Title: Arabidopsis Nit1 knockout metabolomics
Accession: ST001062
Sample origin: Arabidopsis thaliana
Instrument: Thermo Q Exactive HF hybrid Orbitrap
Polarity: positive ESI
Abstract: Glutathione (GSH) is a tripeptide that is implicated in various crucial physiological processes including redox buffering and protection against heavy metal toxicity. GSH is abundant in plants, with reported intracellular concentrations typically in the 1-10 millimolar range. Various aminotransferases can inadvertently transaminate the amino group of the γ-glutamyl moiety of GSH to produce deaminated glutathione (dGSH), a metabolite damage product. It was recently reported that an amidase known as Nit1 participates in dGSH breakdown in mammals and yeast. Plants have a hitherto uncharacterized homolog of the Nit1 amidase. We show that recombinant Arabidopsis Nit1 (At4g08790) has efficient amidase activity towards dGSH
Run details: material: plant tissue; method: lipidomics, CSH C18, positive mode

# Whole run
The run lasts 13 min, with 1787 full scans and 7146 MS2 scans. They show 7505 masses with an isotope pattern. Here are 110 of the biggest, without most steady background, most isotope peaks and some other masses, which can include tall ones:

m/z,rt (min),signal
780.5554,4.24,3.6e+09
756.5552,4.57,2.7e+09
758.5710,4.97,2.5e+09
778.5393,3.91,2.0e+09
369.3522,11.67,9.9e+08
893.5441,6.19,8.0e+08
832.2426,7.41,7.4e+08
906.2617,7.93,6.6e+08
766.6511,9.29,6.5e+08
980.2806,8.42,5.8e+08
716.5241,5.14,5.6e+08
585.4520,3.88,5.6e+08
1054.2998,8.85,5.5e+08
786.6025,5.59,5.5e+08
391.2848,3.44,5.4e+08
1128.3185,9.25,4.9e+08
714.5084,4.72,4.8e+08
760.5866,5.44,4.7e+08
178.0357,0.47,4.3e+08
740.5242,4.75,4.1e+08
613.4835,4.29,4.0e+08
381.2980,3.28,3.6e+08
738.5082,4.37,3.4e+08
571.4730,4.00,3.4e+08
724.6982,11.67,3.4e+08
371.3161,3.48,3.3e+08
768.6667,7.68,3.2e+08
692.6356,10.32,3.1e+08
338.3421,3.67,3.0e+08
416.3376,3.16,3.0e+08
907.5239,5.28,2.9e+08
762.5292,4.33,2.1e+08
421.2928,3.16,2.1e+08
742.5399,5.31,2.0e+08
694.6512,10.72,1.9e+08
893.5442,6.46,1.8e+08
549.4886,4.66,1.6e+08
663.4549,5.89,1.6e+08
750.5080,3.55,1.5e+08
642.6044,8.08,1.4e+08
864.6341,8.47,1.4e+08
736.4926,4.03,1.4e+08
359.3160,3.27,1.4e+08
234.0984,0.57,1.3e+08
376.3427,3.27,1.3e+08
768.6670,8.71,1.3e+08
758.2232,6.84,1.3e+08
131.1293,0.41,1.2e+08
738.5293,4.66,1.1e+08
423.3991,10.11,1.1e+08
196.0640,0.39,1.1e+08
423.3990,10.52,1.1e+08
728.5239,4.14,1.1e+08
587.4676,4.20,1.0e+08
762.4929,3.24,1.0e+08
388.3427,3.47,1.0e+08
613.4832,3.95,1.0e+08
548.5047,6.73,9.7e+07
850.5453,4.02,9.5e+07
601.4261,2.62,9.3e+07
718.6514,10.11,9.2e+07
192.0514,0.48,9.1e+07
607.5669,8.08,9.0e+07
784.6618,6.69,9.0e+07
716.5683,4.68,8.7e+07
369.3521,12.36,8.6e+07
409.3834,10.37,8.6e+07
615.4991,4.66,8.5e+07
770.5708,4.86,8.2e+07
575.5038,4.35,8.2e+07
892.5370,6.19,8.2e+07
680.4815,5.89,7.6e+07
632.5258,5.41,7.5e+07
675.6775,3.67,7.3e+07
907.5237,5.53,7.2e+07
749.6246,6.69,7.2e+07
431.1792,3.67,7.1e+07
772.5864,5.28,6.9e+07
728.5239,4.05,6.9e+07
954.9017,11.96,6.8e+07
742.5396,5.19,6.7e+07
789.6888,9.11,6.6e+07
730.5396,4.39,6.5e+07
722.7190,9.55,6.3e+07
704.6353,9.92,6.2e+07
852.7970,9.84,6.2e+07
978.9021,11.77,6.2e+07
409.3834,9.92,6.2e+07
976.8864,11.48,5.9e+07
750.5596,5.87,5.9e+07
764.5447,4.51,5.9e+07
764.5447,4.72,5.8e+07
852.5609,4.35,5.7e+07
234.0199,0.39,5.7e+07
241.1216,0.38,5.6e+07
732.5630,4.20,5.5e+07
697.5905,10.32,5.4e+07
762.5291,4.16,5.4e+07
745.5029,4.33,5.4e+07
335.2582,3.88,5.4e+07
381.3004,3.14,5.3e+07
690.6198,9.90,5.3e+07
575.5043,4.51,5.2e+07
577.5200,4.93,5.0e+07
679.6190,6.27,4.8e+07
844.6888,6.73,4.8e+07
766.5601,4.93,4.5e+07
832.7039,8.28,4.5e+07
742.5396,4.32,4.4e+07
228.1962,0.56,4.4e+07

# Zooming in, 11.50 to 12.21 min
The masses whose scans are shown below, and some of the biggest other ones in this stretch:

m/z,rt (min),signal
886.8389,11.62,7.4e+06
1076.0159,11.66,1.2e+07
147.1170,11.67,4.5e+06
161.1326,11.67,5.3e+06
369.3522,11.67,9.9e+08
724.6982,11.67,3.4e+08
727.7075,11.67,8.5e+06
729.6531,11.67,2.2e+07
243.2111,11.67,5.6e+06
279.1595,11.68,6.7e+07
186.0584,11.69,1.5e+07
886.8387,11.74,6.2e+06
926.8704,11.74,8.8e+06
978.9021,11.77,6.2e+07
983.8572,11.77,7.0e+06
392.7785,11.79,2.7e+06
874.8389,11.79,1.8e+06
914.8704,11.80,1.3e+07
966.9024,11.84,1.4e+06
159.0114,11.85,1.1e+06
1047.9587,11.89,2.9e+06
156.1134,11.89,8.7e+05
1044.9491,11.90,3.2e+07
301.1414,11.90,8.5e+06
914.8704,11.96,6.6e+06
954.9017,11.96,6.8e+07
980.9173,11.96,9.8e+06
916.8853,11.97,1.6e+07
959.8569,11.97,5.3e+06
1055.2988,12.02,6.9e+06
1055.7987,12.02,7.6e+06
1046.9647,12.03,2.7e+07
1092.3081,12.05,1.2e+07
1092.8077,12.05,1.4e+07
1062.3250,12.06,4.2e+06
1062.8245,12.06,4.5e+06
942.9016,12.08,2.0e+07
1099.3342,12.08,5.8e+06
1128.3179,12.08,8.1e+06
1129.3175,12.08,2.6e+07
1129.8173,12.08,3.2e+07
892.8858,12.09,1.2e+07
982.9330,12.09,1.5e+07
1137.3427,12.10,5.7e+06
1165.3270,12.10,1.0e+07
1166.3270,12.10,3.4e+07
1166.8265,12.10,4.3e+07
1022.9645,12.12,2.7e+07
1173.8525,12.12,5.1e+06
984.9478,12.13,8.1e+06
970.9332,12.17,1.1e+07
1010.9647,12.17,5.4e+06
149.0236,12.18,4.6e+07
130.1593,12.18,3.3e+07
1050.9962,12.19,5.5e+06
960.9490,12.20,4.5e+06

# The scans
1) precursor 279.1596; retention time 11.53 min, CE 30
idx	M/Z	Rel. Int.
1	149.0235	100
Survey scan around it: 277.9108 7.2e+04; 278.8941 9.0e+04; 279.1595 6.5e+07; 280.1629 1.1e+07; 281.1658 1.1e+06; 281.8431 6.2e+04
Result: [M+H]+ of C16H22O4; a weak lead is Dibutyl phthalate, CCCCOC(=O)c1ccccc1C(=O)OCCCC or something close to it. Likely class: Benzene and substituted derivatives.
Chance of each structure for C16H22O4 [M+H]+:
Dibutyl phthalate, CCCCOC(=O)c1ccccc1C(=O)OCCCC 0.47
Diisobutyl phthalate, CC(C)COC(=O)c1ccccc1C(=O)OCC(C)C 0.06
Octyl hydrogen phthalate, CCCCCCCCOC(=O)c1ccccc1C(=O)O 0.05
other 0.42

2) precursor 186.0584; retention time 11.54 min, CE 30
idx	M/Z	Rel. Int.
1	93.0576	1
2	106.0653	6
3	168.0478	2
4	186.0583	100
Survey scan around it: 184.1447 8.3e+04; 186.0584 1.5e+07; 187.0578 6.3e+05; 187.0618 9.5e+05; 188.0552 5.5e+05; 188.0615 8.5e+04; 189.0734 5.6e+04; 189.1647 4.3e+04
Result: Neutral losses: H2O to 168.0478. Best ion formula, uncertain: C8H12NO2S+. The call may need more than this one scan.

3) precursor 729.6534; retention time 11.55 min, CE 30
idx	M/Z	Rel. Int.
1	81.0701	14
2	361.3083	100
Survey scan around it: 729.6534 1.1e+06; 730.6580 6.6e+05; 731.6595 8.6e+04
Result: Likely the lipid CE 22:1 (C49H86O2, [M+Na]+).

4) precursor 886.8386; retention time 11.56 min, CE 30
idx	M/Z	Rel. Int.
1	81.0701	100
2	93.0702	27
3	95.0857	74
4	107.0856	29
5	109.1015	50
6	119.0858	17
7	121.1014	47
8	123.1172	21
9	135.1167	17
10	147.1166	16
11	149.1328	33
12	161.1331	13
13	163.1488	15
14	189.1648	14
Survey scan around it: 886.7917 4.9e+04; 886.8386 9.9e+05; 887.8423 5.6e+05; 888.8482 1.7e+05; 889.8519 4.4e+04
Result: Best ion formula, uncertain: C61H108NO2+.

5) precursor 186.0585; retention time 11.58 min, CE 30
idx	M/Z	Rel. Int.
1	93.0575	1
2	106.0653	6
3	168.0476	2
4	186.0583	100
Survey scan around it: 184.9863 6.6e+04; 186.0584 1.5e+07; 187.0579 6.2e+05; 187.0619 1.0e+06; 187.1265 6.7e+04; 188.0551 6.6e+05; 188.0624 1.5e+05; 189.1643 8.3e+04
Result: Neutral losses: H2O to 168.0476. Best ion formula, uncertain: C8H12NO2S+. The call may need more than this one scan.

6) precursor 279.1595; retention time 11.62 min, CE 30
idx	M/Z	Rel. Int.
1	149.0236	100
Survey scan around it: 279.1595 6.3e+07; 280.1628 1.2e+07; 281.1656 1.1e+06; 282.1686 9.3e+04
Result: [M+H]+ of C16H22O4; a weak lead is Dibutyl phthalate, CCCCOC(=O)c1ccccc1C(=O)OCCCC or something close to it. Likely class: Benzene and substituted derivatives.
Chance of each structure for C16H22O4 [M+H]+:
Dibutyl phthalate, CCCCOC(=O)c1ccccc1C(=O)OCCCC 0.48
Diisobutyl phthalate, CC(C)COC(=O)c1ccccc1C(=O)OCC(C)C 0.07
Octyl hydrogen phthalate, CCCCCCCCOC(=O)c1ccccc1C(=O)O 0.05
other 0.40

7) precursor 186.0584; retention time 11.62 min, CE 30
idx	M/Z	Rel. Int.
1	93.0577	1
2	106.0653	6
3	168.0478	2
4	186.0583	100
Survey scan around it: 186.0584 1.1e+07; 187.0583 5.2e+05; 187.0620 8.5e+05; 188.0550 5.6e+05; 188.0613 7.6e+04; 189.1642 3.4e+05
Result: Neutral losses: H2O to 168.0478. Best ion formula, uncertain: C8H12NO2S+. The call may need more than this one scan.

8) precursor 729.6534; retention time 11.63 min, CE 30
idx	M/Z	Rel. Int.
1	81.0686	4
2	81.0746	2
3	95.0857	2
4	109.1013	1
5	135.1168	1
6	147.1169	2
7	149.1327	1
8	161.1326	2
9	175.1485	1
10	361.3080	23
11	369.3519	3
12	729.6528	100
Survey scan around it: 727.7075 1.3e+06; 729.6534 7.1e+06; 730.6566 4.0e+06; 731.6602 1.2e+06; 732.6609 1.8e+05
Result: Tentatively the lipid CE 22:1 (C49H86O2, [M+Na]+).

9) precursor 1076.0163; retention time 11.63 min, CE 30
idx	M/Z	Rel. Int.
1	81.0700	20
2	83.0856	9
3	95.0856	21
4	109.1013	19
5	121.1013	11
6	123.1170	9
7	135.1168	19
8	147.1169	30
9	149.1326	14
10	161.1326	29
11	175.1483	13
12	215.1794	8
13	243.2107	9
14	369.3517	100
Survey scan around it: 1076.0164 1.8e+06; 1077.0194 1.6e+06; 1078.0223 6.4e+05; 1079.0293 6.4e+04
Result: By mass alone: 161.1326 C12H17+, 147.1169 C11H15+, 135.1168 C10H15+, 95.0856 C7H11+, 81.0700 C6H9+. No confident formula. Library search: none.

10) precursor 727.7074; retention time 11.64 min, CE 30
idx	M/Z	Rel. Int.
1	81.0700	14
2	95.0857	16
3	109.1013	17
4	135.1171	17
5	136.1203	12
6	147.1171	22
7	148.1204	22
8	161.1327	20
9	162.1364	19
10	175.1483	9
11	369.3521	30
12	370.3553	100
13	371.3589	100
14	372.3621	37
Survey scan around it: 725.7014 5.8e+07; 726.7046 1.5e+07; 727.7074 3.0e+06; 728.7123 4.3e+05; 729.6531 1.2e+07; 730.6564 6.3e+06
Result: By mass alone: 161.1327 C12H17+, 147.1171 C11H15+, 135.1171 C10H15+, 109.1013 C8H13+, 95.0857 C7H11+. No confident formula. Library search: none.

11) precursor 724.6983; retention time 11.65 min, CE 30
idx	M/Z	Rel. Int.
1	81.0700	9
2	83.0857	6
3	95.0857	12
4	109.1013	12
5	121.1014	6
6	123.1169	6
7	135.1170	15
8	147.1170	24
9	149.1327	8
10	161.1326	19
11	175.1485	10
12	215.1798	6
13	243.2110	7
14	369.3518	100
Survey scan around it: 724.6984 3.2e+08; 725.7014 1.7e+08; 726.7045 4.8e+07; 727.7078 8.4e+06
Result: Elutes with scan 3, and the two masses fit one molecule, C49H86O2, as [M+Na]+ there and [M+NH4]+ here. Fragments are those of a cholesteryl ester. Mass fits CE 22:1, C49H86O2, as [M+NH4]+.

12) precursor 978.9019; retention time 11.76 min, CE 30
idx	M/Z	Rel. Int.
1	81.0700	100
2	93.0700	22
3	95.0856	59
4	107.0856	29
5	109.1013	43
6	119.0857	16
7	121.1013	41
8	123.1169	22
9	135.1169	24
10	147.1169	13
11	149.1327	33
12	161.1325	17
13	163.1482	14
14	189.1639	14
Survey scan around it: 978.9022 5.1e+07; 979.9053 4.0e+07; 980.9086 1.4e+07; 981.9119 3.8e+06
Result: By mass alone: 149.1327 C11H17+, 109.1013 C8H13+, 107.0856 C8H11+, 95.0856 C7H11+, 81.0700 C6H9+. No confident formula. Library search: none.

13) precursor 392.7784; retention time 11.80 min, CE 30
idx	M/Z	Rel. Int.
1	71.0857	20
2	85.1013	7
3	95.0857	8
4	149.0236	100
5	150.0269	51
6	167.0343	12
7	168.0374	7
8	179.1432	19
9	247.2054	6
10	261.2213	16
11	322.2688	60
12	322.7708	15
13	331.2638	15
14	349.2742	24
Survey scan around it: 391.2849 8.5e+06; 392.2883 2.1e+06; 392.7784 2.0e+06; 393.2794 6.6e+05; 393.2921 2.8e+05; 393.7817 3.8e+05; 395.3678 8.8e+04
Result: By mass alone: 95.0857 C7H11+, 85.1013 C6H13+, 71.0857 C5H11+. No confident formula. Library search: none. The spectrum may be mixed.

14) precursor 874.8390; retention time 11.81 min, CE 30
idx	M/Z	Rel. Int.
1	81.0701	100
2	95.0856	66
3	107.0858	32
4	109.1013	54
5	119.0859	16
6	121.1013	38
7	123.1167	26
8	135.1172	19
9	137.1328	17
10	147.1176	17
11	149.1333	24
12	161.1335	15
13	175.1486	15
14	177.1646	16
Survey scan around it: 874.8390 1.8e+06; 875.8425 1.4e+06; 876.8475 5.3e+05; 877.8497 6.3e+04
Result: By mass alone: 123.1167 C9H15+, 109.1013 C8H13+, 107.0858 C8H11+, 95.0856 C7H11+, 81.0701 C6H9+. No confident formula. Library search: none.

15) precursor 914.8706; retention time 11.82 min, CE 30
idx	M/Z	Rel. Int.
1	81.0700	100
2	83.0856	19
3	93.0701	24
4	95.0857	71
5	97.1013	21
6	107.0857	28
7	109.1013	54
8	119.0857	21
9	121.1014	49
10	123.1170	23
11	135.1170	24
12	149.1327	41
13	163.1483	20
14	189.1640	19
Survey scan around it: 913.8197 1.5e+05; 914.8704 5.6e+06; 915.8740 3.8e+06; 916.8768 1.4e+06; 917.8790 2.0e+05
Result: By mass alone: 149.1327 C11H17+, 109.1013 C8H13+, 107.0857 C8H11+, 95.0857 C7H11+, 81.0700 C6H9+. No confident formula. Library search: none.

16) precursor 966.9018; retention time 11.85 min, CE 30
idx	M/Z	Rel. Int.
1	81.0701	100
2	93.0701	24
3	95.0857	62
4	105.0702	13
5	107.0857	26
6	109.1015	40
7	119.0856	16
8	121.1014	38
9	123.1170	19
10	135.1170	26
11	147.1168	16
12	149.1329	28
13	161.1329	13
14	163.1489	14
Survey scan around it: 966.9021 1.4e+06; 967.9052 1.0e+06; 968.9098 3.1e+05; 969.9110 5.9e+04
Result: By mass alone: 149.1329 C11H17+, 109.1015 C8H13+, 107.0857 C8H11+, 95.0857 C7H11+, 81.0701 C6H9+. No confident formula. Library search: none.

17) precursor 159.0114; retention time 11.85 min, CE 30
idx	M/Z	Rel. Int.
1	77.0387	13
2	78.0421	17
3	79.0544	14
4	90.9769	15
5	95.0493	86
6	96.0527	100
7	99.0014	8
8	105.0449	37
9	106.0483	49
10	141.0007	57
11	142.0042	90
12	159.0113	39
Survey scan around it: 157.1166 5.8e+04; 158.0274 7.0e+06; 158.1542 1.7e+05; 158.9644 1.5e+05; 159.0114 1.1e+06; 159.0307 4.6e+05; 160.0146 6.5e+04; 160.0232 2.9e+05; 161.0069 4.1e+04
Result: Neutral losses: H2O to 141.0007, SO3 to 79.0544. Composition C6H7O3S+; not identified further. Much of the strong signal is not assigned to this ion.

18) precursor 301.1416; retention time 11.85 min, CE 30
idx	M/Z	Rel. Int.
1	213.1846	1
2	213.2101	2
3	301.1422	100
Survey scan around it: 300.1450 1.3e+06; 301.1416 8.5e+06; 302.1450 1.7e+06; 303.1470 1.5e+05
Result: Composition C16H22NaO4+; not identified further. This ion alone may not settle the call.

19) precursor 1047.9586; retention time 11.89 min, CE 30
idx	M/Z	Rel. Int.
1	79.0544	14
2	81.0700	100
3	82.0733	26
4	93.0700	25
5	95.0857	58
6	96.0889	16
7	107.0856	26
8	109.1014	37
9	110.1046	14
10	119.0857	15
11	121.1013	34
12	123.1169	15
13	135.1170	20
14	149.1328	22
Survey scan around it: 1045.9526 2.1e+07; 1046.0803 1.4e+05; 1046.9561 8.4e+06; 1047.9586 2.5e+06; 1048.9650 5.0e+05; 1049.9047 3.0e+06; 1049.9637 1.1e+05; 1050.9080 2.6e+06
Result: By mass alone: 109.1014 C8H13+, 107.0856 C8H11+, 95.0857 C7H11+, 93.0700 C7H9+, 81.0700 C6H9+. No confident formula. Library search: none.

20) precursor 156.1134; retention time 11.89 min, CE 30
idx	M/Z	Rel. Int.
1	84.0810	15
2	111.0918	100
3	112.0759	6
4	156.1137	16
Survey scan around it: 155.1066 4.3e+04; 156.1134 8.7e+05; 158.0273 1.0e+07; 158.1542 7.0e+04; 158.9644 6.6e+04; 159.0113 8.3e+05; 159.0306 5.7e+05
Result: Neutral losses: CH3NO to 111.0918. Fragment formulas: 112.0759 C6H10NO+, 111.0918 C6H11N2+, 84.0810 C5H10N+. Likely formula C7H13N3O ([M+H]+, ion C7H14N3O+). Likely class: Carboxylic acids and derivatives.

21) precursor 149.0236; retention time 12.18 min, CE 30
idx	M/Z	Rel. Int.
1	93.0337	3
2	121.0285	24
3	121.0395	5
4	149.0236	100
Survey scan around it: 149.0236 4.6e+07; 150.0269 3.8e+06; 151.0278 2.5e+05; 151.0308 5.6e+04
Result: Fragments: 121.0285 C7H5O2+, 93.0337 C6H5O+. Composition C8H5O3+; not identified further.

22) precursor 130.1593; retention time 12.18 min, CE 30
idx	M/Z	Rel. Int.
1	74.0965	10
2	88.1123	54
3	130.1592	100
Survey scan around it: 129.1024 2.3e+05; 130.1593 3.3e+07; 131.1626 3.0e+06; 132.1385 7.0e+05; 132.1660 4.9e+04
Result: Composition C8H20N+; not identified further. Likely class: Organonitrogen compounds.

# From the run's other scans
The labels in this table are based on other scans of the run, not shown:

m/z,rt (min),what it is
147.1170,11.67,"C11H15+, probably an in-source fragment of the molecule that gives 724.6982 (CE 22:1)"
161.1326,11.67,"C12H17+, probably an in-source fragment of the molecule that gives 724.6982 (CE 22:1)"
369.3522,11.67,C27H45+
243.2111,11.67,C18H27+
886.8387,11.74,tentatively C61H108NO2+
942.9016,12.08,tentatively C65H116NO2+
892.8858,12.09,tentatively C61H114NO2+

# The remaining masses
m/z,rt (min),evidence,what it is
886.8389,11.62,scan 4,tentatively C61H108NO2+
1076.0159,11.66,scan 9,unassigned
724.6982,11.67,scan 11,"CE 22:1, C49H86O2 [M+NH4]+"
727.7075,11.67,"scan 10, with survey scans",probably an isotope peak of 724.6982
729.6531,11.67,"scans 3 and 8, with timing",probably [M+Na]+ of the molecule that gives 724.6982 (CE 22:1)
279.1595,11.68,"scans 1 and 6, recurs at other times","tentatively Dibutyl phthalate or an isomer, C16H22O4 [M+H]+, usually a lab contaminant (perhaps background, or a peak's tail)"
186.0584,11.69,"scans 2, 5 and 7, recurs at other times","tentatively C8H12NO2S+ (perhaps background, or a peak's tail)"
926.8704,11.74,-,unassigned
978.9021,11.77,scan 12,unassigned
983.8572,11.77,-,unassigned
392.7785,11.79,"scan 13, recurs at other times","unassigned (perhaps background, or a peak's tail)"
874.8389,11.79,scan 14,unassigned
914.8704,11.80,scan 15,unassigned
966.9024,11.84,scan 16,unassigned
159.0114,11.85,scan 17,probably C6H7O3S+ (the spectrum may be mixed)
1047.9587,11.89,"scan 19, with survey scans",probably an isotope peak of 1044.9491
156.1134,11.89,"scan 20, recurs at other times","probably C7H13N3O [M+H]+ (perhaps background, or a peak's tail)"
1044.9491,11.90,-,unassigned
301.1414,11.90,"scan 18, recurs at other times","probably C16H22NaO4+ (perhaps background, or a peak's tail)"
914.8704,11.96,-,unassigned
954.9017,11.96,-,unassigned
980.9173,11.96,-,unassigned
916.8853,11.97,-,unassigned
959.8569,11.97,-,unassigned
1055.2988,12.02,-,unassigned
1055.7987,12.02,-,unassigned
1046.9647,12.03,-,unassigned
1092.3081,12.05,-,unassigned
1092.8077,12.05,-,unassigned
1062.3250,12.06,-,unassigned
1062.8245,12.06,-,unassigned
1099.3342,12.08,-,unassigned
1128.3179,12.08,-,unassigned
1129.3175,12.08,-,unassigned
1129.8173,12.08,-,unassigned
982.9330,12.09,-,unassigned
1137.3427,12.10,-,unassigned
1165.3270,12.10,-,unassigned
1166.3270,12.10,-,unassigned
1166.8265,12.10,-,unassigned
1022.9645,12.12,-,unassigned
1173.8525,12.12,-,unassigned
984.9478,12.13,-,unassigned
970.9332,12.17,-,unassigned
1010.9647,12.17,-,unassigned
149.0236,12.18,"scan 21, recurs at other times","C8H5O3+ (perhaps background, or a peak's tail)"
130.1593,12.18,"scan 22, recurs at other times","C8H20N+ (perhaps background, or a peak's tail)"
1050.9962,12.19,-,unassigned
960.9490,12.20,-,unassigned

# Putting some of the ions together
- At 11.67 min, 4 masses probably come from one molecule, CE 22:1 (C49H86O2): 724.6982 [M+NH4]+, 729.6531 [M+Na]+, 147.1170 fragment and 161.1326 fragment.